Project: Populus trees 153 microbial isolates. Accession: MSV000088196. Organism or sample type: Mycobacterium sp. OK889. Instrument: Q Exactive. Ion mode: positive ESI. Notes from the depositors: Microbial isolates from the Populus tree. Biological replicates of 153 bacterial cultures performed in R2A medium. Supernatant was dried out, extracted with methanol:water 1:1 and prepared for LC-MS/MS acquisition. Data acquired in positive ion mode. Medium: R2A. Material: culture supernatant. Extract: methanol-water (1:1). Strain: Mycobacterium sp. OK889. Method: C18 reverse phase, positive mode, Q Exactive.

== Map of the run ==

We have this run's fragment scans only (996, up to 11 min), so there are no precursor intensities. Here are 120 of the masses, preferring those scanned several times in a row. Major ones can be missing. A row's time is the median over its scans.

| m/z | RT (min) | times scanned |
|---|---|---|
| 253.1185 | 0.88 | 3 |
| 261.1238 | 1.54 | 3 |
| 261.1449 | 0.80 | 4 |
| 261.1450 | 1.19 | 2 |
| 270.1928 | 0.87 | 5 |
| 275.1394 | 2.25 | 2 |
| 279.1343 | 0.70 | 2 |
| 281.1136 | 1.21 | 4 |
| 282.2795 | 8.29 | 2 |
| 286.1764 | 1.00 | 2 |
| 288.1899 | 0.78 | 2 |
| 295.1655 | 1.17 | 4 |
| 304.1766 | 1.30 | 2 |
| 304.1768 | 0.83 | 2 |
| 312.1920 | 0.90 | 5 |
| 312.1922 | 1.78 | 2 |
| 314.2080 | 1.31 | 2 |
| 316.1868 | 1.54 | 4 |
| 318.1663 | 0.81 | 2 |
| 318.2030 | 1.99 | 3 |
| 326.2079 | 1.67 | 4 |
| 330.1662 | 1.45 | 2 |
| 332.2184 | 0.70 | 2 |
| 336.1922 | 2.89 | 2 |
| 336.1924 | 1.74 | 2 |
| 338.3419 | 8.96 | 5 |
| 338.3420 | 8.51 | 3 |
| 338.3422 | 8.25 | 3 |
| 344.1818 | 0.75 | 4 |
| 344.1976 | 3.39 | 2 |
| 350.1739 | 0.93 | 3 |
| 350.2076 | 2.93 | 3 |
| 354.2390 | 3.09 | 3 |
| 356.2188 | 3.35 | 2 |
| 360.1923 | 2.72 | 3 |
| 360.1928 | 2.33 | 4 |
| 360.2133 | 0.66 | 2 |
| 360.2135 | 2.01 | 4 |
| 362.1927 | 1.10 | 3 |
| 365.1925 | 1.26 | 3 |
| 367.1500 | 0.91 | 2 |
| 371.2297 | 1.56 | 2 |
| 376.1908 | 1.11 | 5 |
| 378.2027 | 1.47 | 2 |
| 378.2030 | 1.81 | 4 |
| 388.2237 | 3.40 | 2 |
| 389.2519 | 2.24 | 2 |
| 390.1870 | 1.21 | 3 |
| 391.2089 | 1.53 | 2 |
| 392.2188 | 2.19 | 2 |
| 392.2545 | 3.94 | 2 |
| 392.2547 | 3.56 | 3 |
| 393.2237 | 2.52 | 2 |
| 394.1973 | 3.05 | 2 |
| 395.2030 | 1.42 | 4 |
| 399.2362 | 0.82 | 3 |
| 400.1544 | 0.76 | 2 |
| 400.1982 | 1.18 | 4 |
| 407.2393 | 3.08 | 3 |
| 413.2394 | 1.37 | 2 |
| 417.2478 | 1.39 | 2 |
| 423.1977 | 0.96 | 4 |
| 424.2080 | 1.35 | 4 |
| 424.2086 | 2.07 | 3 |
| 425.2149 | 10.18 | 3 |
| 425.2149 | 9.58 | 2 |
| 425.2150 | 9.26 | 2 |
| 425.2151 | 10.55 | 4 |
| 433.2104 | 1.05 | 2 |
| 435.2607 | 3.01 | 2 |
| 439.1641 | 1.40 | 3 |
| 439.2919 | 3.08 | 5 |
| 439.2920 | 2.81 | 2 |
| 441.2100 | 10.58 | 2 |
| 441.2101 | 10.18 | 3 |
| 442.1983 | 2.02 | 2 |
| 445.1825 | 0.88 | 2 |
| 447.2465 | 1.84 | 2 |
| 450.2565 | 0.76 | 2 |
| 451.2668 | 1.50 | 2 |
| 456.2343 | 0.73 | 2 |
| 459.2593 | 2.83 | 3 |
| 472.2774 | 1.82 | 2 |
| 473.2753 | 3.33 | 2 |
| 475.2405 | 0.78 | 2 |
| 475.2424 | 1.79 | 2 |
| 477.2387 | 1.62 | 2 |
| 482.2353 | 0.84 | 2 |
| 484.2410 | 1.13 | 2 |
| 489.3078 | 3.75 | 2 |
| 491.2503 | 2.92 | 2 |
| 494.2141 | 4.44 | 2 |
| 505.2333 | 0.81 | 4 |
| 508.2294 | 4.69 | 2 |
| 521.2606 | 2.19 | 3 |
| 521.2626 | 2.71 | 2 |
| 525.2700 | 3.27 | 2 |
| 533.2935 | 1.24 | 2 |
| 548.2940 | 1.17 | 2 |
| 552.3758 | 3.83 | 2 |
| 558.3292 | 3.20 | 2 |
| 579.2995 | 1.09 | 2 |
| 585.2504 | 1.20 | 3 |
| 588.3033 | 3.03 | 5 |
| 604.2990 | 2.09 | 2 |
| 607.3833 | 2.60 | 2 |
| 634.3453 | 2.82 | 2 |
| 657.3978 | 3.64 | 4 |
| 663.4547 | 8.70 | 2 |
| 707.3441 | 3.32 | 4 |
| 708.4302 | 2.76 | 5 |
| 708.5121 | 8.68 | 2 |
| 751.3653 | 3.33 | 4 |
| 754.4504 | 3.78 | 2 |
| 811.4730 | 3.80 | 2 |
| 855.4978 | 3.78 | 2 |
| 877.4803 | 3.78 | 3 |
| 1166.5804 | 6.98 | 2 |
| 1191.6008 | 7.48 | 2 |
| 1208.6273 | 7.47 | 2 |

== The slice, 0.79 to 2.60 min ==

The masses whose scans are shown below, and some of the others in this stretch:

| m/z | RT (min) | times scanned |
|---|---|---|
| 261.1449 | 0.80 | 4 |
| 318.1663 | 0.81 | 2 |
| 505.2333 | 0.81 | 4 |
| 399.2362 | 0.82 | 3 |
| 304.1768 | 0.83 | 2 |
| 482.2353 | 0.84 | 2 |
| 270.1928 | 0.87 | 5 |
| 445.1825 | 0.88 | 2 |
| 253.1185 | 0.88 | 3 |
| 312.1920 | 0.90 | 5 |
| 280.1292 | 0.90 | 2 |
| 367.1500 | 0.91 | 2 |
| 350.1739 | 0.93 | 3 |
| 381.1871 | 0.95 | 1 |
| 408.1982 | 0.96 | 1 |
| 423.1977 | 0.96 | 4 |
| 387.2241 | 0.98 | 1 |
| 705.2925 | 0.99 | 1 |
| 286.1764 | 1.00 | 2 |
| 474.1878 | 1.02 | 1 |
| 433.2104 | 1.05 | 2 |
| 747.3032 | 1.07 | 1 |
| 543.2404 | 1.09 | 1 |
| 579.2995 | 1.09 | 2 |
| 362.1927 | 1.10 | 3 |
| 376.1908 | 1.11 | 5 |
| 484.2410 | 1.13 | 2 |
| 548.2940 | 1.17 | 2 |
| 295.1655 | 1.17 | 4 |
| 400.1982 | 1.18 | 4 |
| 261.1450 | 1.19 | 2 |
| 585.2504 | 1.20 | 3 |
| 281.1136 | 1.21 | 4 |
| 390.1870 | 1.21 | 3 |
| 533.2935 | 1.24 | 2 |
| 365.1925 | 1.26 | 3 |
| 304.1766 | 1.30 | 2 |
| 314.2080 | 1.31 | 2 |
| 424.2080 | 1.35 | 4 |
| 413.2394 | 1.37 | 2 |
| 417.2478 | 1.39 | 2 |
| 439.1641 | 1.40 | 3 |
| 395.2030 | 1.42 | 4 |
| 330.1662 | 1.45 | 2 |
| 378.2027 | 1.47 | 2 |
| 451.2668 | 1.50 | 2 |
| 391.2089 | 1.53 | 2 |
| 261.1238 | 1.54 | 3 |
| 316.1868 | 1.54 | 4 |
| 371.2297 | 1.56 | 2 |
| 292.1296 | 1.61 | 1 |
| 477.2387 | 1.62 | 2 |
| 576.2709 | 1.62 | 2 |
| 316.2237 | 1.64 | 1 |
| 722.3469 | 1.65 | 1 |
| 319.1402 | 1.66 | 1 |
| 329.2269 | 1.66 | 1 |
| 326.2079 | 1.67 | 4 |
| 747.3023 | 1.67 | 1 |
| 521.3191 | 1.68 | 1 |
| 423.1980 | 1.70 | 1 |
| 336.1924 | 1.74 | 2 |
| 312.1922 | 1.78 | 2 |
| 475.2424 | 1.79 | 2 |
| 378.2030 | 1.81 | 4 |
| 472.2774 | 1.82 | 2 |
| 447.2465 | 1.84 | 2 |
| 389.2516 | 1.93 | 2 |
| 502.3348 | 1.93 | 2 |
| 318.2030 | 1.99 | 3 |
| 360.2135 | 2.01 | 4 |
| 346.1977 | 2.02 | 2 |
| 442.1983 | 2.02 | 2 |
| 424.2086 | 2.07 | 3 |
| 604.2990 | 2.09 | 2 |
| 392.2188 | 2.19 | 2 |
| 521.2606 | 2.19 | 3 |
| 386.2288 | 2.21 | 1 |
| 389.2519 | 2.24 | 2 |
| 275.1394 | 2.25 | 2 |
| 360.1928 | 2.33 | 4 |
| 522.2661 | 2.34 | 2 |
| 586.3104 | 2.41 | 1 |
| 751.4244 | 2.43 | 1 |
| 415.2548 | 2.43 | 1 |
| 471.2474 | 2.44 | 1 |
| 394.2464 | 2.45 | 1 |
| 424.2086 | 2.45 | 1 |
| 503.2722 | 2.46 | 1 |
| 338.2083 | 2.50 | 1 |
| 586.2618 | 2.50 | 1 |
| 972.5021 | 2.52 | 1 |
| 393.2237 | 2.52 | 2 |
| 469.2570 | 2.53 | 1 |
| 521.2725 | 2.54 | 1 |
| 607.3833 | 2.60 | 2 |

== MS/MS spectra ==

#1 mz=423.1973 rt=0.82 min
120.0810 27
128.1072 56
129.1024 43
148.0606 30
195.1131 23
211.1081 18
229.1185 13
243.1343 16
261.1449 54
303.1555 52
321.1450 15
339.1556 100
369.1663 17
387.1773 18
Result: Likely formula C17H30N2O10 ([M+H]+, ion C17H31N2O10+).
Fragment ions: m/z 128.1072 C7H14NO+ | m/z 148.0606 C5H10NO4+ | m/z 195.1131 C10H15N2O2+ | m/z 211.1081 C10H15N2O3+ | m/z 229.1185 C10H17N2O4+ | m/z 243.1343 C11H19N2O4+ | m/z 261.1449 C11H21N2O5+ | m/z 303.1555 C13H23N2O6+ | m/z 321.1450 C16H21N2O5+ | m/z 339.1556 C16H23N2O6+ | m/z 369.1663 C17H25N2O7+ | m/z 387.1773 C17H27N2O8+

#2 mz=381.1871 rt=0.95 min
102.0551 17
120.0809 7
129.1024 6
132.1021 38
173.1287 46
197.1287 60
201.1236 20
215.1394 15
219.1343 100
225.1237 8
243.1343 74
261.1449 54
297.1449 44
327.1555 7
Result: Likely formula C15H28N2O9 ([M+H]+, ion C15H29N2O9+).
Fragment ions: m/z 102.0551 C4H8NO2+ | m/z 132.1021 C6H14NO2+ | m/z 173.1287 C8H17N2O2+ | m/z 197.1287 C10H17N2O2+ | m/z 201.1236 C9H17N2O3+ | m/z 215.1394 C10H19N2O3+ | m/z 219.1343 C9H19N2O4+ | m/z 243.1343 C11H19N2O4+ | m/z 261.1449 C11H21N2O5+ | m/z 297.1449 C14H21N2O5+ | m/z 327.1555 C15H23N2O6+

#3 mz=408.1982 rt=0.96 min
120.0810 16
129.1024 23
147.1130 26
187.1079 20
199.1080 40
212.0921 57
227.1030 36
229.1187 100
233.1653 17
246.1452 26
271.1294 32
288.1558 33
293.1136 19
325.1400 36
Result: Likely formula C16H29N3O9 ([M+H]+, ion C16H30N3O9+).
Fragment ions: m/z 147.1130 C6H15N2O2+ | m/z 187.1079 C8H15N2O3+ | m/z 199.1080 C9H15N2O3+ | m/z 212.0921 C10H14NO4+ | m/z 227.1030 C10H15N2O4+ | m/z 229.1187 C10H17N2O4+ | m/z 233.1653 C14H21N2O+ | m/z 246.1452 C10H20N3O4+ | m/z 271.1294 C12H19N2O5+ | m/z 288.1558 C12H22N3O5+ | m/z 293.1136 C14H17N2O5+ | m/z 325.1400 C15H21N2O6+

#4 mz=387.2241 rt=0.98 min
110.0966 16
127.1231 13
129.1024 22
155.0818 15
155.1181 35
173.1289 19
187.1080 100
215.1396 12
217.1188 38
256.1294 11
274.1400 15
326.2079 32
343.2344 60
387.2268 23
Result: Likely formula C17H30N4O6 ([M+H]+, ion C17H31N4O6+).
Fragment ions: m/z 110.0966 C7H12N+ | m/z 127.1231 C7H15N2+ | m/z 155.0818 C7H11N2O2+ | m/z 155.1181 C8H15N2O+ | m/z 173.1289 C8H17N2O2+ | m/z 187.1080 C8H15N2O3+ | m/z 215.1396 C10H19N2O3+ | m/z 217.1188 C9H17N2O4+ | m/z 256.1294 C11H18N3O4+ | m/z 274.1400 C11H20N3O5+ | m/z 326.2079 C16H28N3O4+ | m/z 343.2344 C16H31N4O4+ | m/z 387.2268 C17H31N4O6+ precursor

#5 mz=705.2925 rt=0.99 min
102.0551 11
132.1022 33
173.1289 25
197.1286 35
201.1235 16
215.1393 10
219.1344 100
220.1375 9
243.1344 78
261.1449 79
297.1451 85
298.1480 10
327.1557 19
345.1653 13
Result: Fragments with one fitting formula: 173.1289 C8H17N2O2+, 132.1022 C6H14NO2+, 102.0551 C4H8NO2+.

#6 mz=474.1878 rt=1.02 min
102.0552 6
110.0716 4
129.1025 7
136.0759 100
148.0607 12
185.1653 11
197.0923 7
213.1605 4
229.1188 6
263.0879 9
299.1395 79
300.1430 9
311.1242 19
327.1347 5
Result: [M+H]+ of C23H27N3O8; a weak lead is Tyr-Tyr-Glu, NC(Cc1ccc(O)cc1)C(=O)NC(Cc1ccc(O)cc1)C(=O)NC(CCC(=O)O)C(=O)O or something close to it.
Fragment ions: m/z 102.0552 C4H8NO2+ | m/z 148.0607 C5H10NO4+ | m/z 185.1653 C10H21N2O+ | m/z 197.0923 C9H13N2O3+ | m/z 229.1188 C10H17N2O4+ | m/z 263.0879 C9H15N2O7+ | m/z 299.1395 C17H19N2O3+ | m/z 311.1242 C14H19N2O6+ | m/z 327.1347 C18H19N2O4+

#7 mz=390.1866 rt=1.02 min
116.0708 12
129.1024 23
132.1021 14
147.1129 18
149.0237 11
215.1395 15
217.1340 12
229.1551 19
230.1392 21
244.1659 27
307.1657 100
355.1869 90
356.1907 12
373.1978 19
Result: Tentative composition C16H28N3O8+. A better scan would help confirm this.

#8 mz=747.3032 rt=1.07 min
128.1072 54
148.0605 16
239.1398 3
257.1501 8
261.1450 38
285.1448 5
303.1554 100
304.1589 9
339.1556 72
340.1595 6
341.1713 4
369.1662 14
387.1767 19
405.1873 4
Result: Tentative composition C29H51N2O20+.
Fragment ions: m/z 128.1072 C7H14NO+ | m/z 148.0605 C5H10NO4+ | m/z 257.1501 C12H21N2O4+ | m/z 261.1450 C11H21N2O5+ | m/z 285.1448 C13H21N2O5+ | m/z 303.1554 C13H23N2O6+ | m/z 339.1556 C16H23N2O6+ | m/z 369.1662 C17H25N2O7+ | m/z 387.1767 C17H27N2O8+

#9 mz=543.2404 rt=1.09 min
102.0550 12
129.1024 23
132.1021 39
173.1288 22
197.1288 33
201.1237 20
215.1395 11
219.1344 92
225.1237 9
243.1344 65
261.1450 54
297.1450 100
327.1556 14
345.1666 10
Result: Tentative composition C21H39N2O14+.
Fragment ions: m/z 102.0550 C4H8NO2+ | m/z 132.1021 C6H14NO2+ | m/z 173.1288 C8H17N2O2+ | m/z 197.1288 C10H17N2O2+ | m/z 201.1237 C9H17N2O3+ | m/z 215.1395 C10H19N2O3+ | m/z 219.1344 C9H19N2O4+ | m/z 225.1237 C11H17N2O3+ | m/z 243.1344 C11H19N2O4+ | m/z 261.1450 C11H21N2O5+ | m/z 297.1450 C14H21N2O5+ | m/z 345.1666 C15H25N2O7+

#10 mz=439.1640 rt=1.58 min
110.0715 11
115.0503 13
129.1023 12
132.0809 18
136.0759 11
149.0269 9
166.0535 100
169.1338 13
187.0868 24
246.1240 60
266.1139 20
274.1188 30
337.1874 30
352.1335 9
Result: Likely formula C19H26N4O6S ([M+H]+, ion C19H27N4O6S+).
Chance of each structure for C19H26N4O6S [M+H]+: CS(=O)CCC(NC(=O)C(Cc1c[nH]c2ccccc12)NC(=O)C(N)CO)C(=O)O (in silico) 17% | other 83%
Fragment ions: m/z 110.0715 C5H8N3+ | m/z 115.0503 C4H7N2O2+ | m/z 132.0809 C9H10N+ | m/z 149.0269 C5H9O3S+ | m/z 166.0535 C5H12NO3S+ | m/z 169.1338 C9H17N2O+ | m/z 187.0868 C11H11N2O+ | m/z 246.1240 C13H16N3O2+ | m/z 266.1139 C12H16N3O4+ | m/z 274.1188 C14H16N3O3+ | m/z 337.1874 C16H25N4O4+ | m/z 352.1335 C16H22N3O4S+

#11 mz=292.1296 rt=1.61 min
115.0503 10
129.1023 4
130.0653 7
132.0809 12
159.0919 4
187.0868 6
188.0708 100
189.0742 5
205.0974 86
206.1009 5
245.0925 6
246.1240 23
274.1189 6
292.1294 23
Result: [M+H]+ of C14H17N3O4; probably NC(CO)C(=O)NC(Cc1c[nH]c2ccccc12)C(=O)O or a near isomer. Class: Carboxylic acids and derivatives.
Fragment ions: m/z 115.0503 C4H7N2O2+ | m/z 130.0653 C9H8N+ | m/z 132.0809 C9H10N+ | m/z 159.0919 C10H11N2+ | m/z 187.0868 C11H11N2O+ | m/z 188.0708 C11H10NO2+ | m/z 205.0974 C11H13N2O2+ | m/z 245.0925 C13H13N2O3+ | m/z 246.1240 C13H16N3O2+ | m/z 274.1189 C14H16N3O3+ | m/z 292.1294 C14H18N3O4+ precursor

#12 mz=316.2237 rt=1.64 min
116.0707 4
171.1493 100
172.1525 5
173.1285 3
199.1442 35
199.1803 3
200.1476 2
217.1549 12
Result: [M+H]+ of C15H29N3O4; probably CC(C)C(N)C(=O)NC(C(=O)NC(C(=O)O)C(C)C)C(C)C or a near isomer.
Fragment ions: m/z 116.0707 C5H10NO2+ | m/z 171.1493 C9H19N2O+ | m/z 199.1442 C10H19N2O2+ | m/z 217.1549 C10H21N2O3+

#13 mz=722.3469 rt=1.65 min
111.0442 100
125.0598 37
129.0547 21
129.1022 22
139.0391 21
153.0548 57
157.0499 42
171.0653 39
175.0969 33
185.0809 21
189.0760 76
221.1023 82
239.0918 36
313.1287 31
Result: Fragments with one fitting formula: 157.0499 C7H9O4+, 153.0548 C8H9O3+, 139.0391 C7H7O3+, 129.0547 C6H9O3+, 125.0598 C7H9O2+, 111.0442 C6H7O2+.

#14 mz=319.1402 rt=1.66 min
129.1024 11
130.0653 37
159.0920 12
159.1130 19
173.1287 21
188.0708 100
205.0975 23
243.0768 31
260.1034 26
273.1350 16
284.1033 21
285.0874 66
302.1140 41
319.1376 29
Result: [M+H]+ of C15H18N4O4; a weak lead is Asn-Trp, NC(=O)CC(N)C(=O)NC(Cc1c[nH]c2ccccc12)C(=O)O or something close to it.
Fragment ions: m/z 130.0653 C9H8N+ | m/z 159.0920 C10H11N2+ | m/z 159.1130 C7H15N2O2+ | m/z 188.0708 C11H10NO2+ | m/z 205.0975 C11H13N2O2+ | m/z 243.0768 C13H11N2O3+ | m/z 260.1034 C13H14N3O3+ | m/z 273.1350 C14H17N4O2+ | m/z 284.1033 C15H14N3O3+ | m/z 302.1140 C15H16N3O4+ | m/z 319.1376 C15H19N4O4+ precursor

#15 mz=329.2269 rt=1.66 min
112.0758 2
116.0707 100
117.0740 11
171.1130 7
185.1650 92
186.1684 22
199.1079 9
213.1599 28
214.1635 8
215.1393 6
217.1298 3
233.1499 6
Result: Tentative composition C16H30N3O4+. What was isolated is the M+1 isotope of that ion.

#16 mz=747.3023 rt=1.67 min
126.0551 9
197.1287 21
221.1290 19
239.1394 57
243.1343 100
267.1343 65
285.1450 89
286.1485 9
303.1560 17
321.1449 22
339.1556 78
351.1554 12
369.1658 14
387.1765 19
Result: Fragments with one fitting formula: 126.0551 C6H8NO2+. Candidate ion formulas, none certain: C29H51N2O20+, score 0.31; C42H43N4O9+, score 0.10.

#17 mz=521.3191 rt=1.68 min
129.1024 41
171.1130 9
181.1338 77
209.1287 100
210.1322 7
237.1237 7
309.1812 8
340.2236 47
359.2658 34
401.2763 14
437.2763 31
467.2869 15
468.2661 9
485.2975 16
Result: Tentative composition C23H45N4O9+.
Fragment ions: m/z 171.1130 C8H15N2O2+ | m/z 181.1338 C10H17N2O+ | m/z 209.1287 C11H17N2O2+ | m/z 237.1237 C12H17N2O3+ | m/z 340.2236 C17H30N3O4+ | m/z 359.2658 C17H35N4O4+ | m/z 401.2763 C19H37N4O5+ | m/z 467.2869 C23H39N4O6+ | m/z 485.2975 C23H41N4O7+

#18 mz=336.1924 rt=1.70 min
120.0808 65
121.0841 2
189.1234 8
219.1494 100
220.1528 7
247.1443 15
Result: [M+H]+ of C17H25N3O4; a weak lead is Phe-Val-Ala, CC(NC(=O)C(NC(=O)C(N)Cc1ccccc1)C(C)C)C(=O)O or something close to it.
Chance of each structure for C17H25N3O4 [M+H]+: Phe-Val-Ala, CC(NC(=O)C(NC(=O)C(N)Cc1ccccc1)C(C)C)C(=O)O 38% | other 62%
Fragment ions: m/z 189.1234 C8H17N2O3+ | m/z 219.1494 C13H19N2O+ | m/z 247.1443 C14H19N2O2+

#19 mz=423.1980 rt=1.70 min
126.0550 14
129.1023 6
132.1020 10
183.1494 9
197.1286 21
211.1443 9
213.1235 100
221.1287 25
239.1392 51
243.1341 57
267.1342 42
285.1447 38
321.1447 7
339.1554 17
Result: Tentative composition C17H31N2O10+. This spectrum alone may not be enough to confirm it.
Fragment ions: m/z 126.0550 C6H8NO2+ | m/z 132.1020 C6H14NO2+ | m/z 183.1494 C10H19N2O+ | m/z 197.1286 C10H17N2O2+ | m/z 211.1443 C11H19N2O2+ | m/z 213.1235 C10H17N2O3+ | m/z 221.1287 C12H17N2O2+ | m/z 239.1392 C12H19N2O3+ | m/z 243.1341 C11H19N2O4+ | m/z 285.1447 C13H21N2O5+ | m/z 321.1447 C16H21N2O5+ | m/z 339.1554 C16H23N2O6+

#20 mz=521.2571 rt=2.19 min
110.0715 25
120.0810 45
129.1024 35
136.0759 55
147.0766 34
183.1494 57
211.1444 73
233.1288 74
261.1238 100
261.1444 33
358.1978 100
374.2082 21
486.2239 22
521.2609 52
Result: Fragments with one fitting formula: 147.0766 C5H11N2O3+, 110.0715 C5H8N3+. Candidate ion formulas, none certain: C20H37N6O10+, score 0.08.

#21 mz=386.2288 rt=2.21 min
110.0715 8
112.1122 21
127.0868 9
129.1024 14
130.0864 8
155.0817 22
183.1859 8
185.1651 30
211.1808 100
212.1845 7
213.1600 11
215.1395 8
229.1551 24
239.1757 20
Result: Candidate ion formulas, none certain: C18H32N3O6+, score 0.60. Top candidate: [M+H]+ of C18H31N3O6. Under C18H32N3O6+: peaks explained: 239.1757 C13H23N2O2+, 229.1551 C11H21N2O3+, 215.1395 C10H19N2O3+, 213.1600 C11H21N2O2+, 211.1808 C12H23N2O+, 185.1651 C10H21N2O+, 183.1859 C11H23N2+, 155.0817 C7H11N2O2+, 130.0864 C6H12NO2+, 127.0868 C6H11N2O+, 112.1122 C7H14N+, 110.0715 C5H8N3+.

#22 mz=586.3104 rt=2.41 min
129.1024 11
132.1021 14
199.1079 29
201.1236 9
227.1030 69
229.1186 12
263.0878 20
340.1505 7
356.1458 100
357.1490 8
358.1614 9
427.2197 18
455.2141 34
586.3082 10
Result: Likely formula C26H43N5O10 ([M+H]+, ion C26H44N5O10+).
Fragment ions: m/z 132.1021 C6H14NO2+ | m/z 199.1079 C9H15N2O3+ | m/z 201.1236 C9H17N2O3+ | m/z 227.1030 C10H15N2O4+ | m/z 229.1186 C10H17N2O4+ | m/z 263.0878 C9H15N2O7+ | m/z 340.1505 C15H22N3O6+ | m/z 356.1458 C15H22N3O7+ | m/z 358.1614 C15H24N3O7+ | m/z 427.2197 C19H31N4O7+ | m/z 455.2141 C20H31N4O8+ | m/z 586.3082 C26H44N5O10+ precursor

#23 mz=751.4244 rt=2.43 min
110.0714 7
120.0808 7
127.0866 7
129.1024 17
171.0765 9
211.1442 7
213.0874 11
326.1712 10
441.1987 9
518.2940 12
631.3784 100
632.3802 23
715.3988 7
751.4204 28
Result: Fragments with one fitting formula: 171.0765 C7H11N2O3+, 127.0866 C6H11N2O+, 110.0714 C5H8N3+.

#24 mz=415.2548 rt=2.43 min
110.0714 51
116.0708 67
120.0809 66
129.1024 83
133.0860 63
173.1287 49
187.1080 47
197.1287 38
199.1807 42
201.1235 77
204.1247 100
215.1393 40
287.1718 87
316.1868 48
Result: Likely formula C19H34N4O6 ([M+H]+, ion C19H35N4O6+). A better scan would help confirm this.
Fragment ions: m/z 110.0714 C5H8N3+ | m/z 116.0708 C5H10NO2+ | m/z 133.0860 C6H13O3+ | m/z 173.1287 C8H17N2O2+ | m/z 187.1080 C8H15N2O3+ | m/z 197.1287 C10H17N2O2+ | m/z 199.1807 C11H23N2O+ | m/z 201.1235 C9H17N2O3+ | m/z 215.1393 C10H19N2O3+ | m/z 287.1718 C12H23N4O4+ | m/z 316.1868 C14H26N3O5+

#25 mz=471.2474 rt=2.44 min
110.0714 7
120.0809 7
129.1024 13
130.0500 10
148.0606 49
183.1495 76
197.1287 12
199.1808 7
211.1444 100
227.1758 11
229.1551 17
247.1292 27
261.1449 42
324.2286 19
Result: Likely formula C21H34N4O8 ([M+H]+, ion C21H35N4O8+).
Fragment ions: m/z 110.0714 C5H8N3+ | m/z 130.0500 C5H8NO3+ | m/z 148.0606 C5H10NO4+ | m/z 183.1495 C10H19N2O+ | m/z 197.1287 C10H17N2O2+ | m/z 199.1808 C11H23N2O+ | m/z 211.1444 C11H19N2O2+ | m/z 227.1758 C12H23N2O2+ | m/z 229.1551 C11H21N2O3+ | m/z 247.1292 C10H19N2O5+ | m/z 261.1449 C11H21N2O5+ | m/z 324.2286 C17H30N3O3+

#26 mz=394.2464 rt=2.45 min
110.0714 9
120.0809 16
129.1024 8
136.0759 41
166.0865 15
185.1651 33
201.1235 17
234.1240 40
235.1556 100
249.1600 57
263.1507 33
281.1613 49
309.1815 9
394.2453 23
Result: Fragments with one fitting formula: 110.0714 C5H8N3+. Candidate ion formulas, none certain: C19H32N5O4+, score 0.45.

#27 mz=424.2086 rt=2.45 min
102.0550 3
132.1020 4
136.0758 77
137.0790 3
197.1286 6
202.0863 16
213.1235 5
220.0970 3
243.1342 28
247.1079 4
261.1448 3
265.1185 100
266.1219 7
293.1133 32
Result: [M+H]+ of C20H29N3O7; a weak lead is Tyr-Leu-Glu, CC(C)CC(NC(=O)C(N)Cc1ccc(O)cc1)C(=O)NC(CCC(=O)O)C(=O)O or something close to it.
Fragment ions: m/z 132.1020 C6H14NO2+ | m/z 197.1286 C10H17N2O2+ | m/z 202.0863 C12H12NO2+ | m/z 213.1235 C10H17N2O3+ | m/z 243.1342 C11H19N2O4+ | m/z 247.1079 C13H15N2O3+ | m/z 265.1185 C13H17N2O4+ | m/z 293.1133 C14H17N2O5+

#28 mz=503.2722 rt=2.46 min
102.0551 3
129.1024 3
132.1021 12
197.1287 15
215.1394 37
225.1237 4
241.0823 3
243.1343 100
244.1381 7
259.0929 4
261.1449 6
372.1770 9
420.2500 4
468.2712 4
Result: [M+H]+ of C22H38N4O9; a weak lead is CC(C)CC(N)C(=O)NC(CCC(=O)O)C(=O)NC(CCC(=O)O)C(=O)NC(CC(C)C)C(=O)O or something close to it.
Chance of each structure for C22H38N4O9 [M+H]+: CC(C)CC(N)C(=O)NC(CCC(=O)O)C(=O)NC(CCC(=O)O)C(=O)NC(CC(C)C)C(=O)O 16% | other 84%
Fragment ions: m/z 132.1021 C6H14NO2+ | m/z 197.1287 C10H17N2O2+ | m/z 215.1394 C10H19N2O3+ | m/z 225.1237 C11H17N2O3+ | m/z 243.1343 C11H19N2O4+ | m/z 259.0929 C10H15N2O6+ | m/z 261.1449 C11H21N2O5+ | m/z 372.1770 C16H26N3O7+

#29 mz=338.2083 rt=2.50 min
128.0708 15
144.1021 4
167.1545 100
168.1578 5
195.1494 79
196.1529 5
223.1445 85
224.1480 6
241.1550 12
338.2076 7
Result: Likely formula C17H27N3O4 ([M+H]+, ion C17H28N3O4+).
Fragment ions: m/z 128.0708 C6H10NO2+ | m/z 167.1545 C10H19N2+ | m/z 195.1494 C11H19N2O+ | m/z 223.1445 C12H19N2O2+ | m/z 241.1550 C12H21N2O3+ | m/z 338.2076 C17H28N3O4+ precursor

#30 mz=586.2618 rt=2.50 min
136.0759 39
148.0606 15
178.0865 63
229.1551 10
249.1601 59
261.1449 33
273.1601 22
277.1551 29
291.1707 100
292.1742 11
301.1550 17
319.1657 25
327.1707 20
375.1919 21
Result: Tentative composition C26H40N3O12+.
Fragment ions: m/z 148.0606 C5H10NO4+ | m/z 178.0865 C10H12NO2+ | m/z 229.1551 C11H21N2O3+ | m/z 249.1601 C14H21N2O2+ | m/z 261.1449 C11H21N2O5+ | m/z 273.1601 C16H21N2O2+ | m/z 277.1551 C15H21N2O3+ | m/z 291.1707 C16H23N2O3+ | m/z 301.1550 C17H21N2O3+ | m/z 319.1657 C17H23N2O4+ | m/z 327.1707 C19H23N2O3+ | m/z 375.1919 C20H27N2O5+

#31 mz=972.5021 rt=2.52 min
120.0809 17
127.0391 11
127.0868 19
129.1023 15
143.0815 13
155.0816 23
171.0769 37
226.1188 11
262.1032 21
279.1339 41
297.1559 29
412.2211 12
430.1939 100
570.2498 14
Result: Fragments with one fitting formula: 171.0769 C7H11N2O3+, 155.0816 C7H11N2O2+, 143.0815 C6H11N2O2+, 127.0868 C6H11N2O+, 127.0391 C6H7O3+.

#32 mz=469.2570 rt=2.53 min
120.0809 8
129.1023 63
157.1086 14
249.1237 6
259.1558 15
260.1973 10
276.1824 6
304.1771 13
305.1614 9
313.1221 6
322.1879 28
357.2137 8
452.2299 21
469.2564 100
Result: [M+H]+ of C24H32N6O4; a weak lead is Arg-Phe-Phe, NC(N)=NCCCC(N)C(=O)NC(Cc1ccccc1)C(=O)NC(Cc1ccccc1)C(=O)O or something close to it. Class: Polypeptides.
Chance of each structure for C24H32N6O4 [M+H]+: Arg-Phe-Phe, NC(N)=NCCCC(N)C(=O)NC(Cc1ccccc1)C(=O)NC(Cc1ccccc1)C(=O)O 39% | Phe-Arg-Phe, NC(N)=NCCCC(NC(=O)C(N)Cc1ccccc1)C(=O)NC(Cc1ccccc1)C(=O)O 5% | other 56%
Fragment ions: m/z 157.1086 C6H13N4O+ | m/z 249.1237 C13H17N2O3+ | m/z 259.1558 C14H19N4O+ | m/z 260.1973 C12H26N3O3+ | m/z 276.1824 C14H22N5O+ | m/z 304.1771 C15H22N5O2+ | m/z 305.1614 C15H21N4O3+ | m/z 322.1879 C15H24N5O3+ | m/z 452.2299 C24H30N5O4+ | m/z 469.2564 C24H33N6O4+ precursor

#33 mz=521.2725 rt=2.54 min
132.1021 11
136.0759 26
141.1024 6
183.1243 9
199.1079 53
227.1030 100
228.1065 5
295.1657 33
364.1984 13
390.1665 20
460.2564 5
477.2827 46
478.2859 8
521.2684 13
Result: Tentative composition C24H37N6O7+.
Fragment ions: m/z 132.1021 C6H14NO2+ | m/z 141.1024 C7H13N2O+ | m/z 183.1243 C8H15N4O+ | m/z 199.1079 C9H15N2O3+ | m/z 227.1030 C10H15N2O4+ | m/z 295.1657 C15H23N2O4+ | m/z 364.1984 C17H26N5O4+ | m/z 390.1665 C19H24N3O6+ | m/z 460.2564 C23H34N5O5+ | m/z 477.2827 C23H37N6O5+ | m/z 521.2684 C24H37N6O7+ precursor

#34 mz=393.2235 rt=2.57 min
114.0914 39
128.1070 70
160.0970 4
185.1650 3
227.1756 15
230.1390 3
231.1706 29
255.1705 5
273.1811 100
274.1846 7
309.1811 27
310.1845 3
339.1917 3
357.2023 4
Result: Tentative composition C17H33N2O8+.
Fragment ions: m/z 114.0914 C6H12NO+ | m/z 128.1070 C7H14NO+ | m/z 227.1756 C12H23N2O2+ | m/z 231.1706 C11H23N2O3+ | m/z 255.1705 C13H23N2O3+ | m/z 273.1811 C13H25N2O4+ | m/z 309.1811 C16H25N2O4+

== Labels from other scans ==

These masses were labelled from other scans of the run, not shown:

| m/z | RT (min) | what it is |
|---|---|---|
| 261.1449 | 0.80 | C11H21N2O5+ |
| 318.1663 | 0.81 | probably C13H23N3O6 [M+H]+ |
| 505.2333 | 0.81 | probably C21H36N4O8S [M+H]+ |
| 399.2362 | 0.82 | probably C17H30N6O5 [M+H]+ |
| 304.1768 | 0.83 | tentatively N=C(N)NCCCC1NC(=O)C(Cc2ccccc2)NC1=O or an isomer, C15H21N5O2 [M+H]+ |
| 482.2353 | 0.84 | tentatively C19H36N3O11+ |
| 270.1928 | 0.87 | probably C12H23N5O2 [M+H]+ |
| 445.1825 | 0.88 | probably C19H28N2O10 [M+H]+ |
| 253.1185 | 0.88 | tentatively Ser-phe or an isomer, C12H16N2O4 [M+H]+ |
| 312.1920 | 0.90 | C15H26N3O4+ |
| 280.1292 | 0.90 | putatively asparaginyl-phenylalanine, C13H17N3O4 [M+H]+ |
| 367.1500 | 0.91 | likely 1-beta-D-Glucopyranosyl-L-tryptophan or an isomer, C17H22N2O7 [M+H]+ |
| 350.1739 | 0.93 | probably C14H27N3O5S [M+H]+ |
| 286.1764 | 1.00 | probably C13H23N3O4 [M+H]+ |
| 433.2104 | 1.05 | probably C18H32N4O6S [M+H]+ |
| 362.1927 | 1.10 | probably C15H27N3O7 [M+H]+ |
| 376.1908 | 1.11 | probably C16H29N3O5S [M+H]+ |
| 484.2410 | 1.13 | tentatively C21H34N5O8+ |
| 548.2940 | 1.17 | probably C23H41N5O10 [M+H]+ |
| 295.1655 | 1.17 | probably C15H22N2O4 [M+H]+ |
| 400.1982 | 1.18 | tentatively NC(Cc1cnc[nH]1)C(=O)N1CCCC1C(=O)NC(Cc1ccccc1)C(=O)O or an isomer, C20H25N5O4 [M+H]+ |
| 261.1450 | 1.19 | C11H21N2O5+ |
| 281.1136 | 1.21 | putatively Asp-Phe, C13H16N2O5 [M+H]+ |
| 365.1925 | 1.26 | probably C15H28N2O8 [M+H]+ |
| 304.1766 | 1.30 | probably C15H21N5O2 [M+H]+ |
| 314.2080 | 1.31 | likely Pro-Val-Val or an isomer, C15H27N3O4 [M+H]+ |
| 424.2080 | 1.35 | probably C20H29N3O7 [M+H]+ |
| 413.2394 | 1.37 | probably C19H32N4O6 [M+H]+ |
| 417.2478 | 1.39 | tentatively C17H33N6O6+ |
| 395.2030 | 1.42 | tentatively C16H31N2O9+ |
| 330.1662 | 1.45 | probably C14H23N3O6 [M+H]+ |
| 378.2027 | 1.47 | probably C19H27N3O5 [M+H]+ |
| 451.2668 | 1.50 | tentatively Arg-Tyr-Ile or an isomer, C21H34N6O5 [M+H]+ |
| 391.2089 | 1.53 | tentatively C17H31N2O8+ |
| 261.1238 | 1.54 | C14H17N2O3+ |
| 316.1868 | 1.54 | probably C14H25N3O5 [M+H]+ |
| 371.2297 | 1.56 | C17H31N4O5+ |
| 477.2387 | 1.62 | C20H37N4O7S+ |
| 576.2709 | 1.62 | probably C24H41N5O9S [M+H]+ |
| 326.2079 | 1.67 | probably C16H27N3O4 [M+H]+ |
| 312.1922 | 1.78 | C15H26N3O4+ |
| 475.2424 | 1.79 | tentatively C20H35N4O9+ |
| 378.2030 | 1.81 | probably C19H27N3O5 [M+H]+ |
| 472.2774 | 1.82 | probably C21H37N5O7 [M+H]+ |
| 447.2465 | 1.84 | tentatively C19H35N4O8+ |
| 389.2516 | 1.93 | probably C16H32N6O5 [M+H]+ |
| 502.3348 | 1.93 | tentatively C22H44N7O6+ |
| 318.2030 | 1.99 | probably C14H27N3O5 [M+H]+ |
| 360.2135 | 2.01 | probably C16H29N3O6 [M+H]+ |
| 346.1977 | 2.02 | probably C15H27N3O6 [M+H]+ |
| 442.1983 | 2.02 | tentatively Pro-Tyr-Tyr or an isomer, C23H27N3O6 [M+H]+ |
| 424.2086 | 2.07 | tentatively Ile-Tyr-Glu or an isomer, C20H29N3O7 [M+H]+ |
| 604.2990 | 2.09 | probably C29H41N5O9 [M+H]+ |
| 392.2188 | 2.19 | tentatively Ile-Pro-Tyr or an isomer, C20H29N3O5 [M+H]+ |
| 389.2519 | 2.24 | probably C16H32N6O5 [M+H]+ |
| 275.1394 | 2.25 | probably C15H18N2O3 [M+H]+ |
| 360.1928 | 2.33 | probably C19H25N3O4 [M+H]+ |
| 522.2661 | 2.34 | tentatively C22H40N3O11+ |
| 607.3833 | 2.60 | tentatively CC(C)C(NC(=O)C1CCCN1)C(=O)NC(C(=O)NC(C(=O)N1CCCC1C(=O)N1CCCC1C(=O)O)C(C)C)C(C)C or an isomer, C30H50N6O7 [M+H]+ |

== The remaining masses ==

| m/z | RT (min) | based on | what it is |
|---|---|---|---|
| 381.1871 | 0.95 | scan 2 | probably C15H28N2O9 [M+H]+ |
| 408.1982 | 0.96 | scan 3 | probably C16H29N3O9 [M+H]+ |
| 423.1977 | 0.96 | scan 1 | probably C17H30N2O10 [M+H]+ |
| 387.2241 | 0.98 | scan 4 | probably C17H30N4O6 [M+H]+ |
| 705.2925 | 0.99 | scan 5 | unassigned |
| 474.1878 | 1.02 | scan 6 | tentatively Tyr-Tyr-Glu or an isomer, C23H27N3O8 [M+H]+ |
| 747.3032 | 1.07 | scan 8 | tentatively C29H51N2O20+ |
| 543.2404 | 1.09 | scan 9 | tentatively C21H39N2O14+ |
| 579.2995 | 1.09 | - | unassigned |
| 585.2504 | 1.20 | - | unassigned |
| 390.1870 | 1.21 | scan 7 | tentatively C16H28N3O8+ |
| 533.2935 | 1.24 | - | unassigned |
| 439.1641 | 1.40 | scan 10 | probably C19H26N4O6S [M+H]+ |
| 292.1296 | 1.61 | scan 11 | likely NC(CO)C(=O)NC(Cc1c[nH]c2ccccc12)C(=O)O or an isomer, C14H17N3O4 [M+H]+ |
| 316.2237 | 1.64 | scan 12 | likely CC(C)C(N)C(=O)NC(C(=O)NC(C(=O)O)C(C)C)C(C)C or an isomer, C15H29N3O4 [M+H]+ |
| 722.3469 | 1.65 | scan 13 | unassigned |
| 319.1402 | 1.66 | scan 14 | tentatively Asn-Trp or an isomer, C15H18N4O4 [M+H]+ |
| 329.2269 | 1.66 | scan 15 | perhaps an isotope peak of C16H30N3O4+ |
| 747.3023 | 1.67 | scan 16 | unassigned |
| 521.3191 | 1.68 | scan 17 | tentatively C23H45N4O9+ |
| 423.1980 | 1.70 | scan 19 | tentatively C17H31N2O10+ |
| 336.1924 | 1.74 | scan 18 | tentatively Phe-Val-Ala or an isomer, C17H25N3O4 [M+H]+ |
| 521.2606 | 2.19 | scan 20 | unassigned |
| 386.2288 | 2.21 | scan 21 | unassigned |
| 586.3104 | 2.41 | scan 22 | probably C26H43N5O10 [M+H]+ |
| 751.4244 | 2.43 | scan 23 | unassigned |
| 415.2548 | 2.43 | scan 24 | probably C19H34N4O6 [M+H]+ |
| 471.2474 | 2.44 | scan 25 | probably C21H34N4O8 [M+H]+ |
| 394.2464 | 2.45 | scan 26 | unassigned |
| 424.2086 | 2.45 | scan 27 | tentatively Tyr-Leu-Glu or an isomer, C20H29N3O7 [M+H]+ |
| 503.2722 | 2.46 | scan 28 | tentatively CC(C)CC(N)C(=O)NC(CCC(=O)O)C(=O)NC(CCC(=O)O)C(=O)NC(CC(C)C)C(=O)O or an isomer, C22H38N4O9 [M+H]+ |
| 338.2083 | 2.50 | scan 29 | probably C17H27N3O4 [M+H]+ |
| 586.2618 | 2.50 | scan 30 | tentatively C26H40N3O12+ |
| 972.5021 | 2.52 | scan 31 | unassigned |
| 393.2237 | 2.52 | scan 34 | tentatively C17H33N2O8+ |
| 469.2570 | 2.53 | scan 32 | tentatively Arg-Phe-Phe or an isomer, C24H32N6O4 [M+H]+ |
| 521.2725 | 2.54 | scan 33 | tentatively C24H37N6O7+ |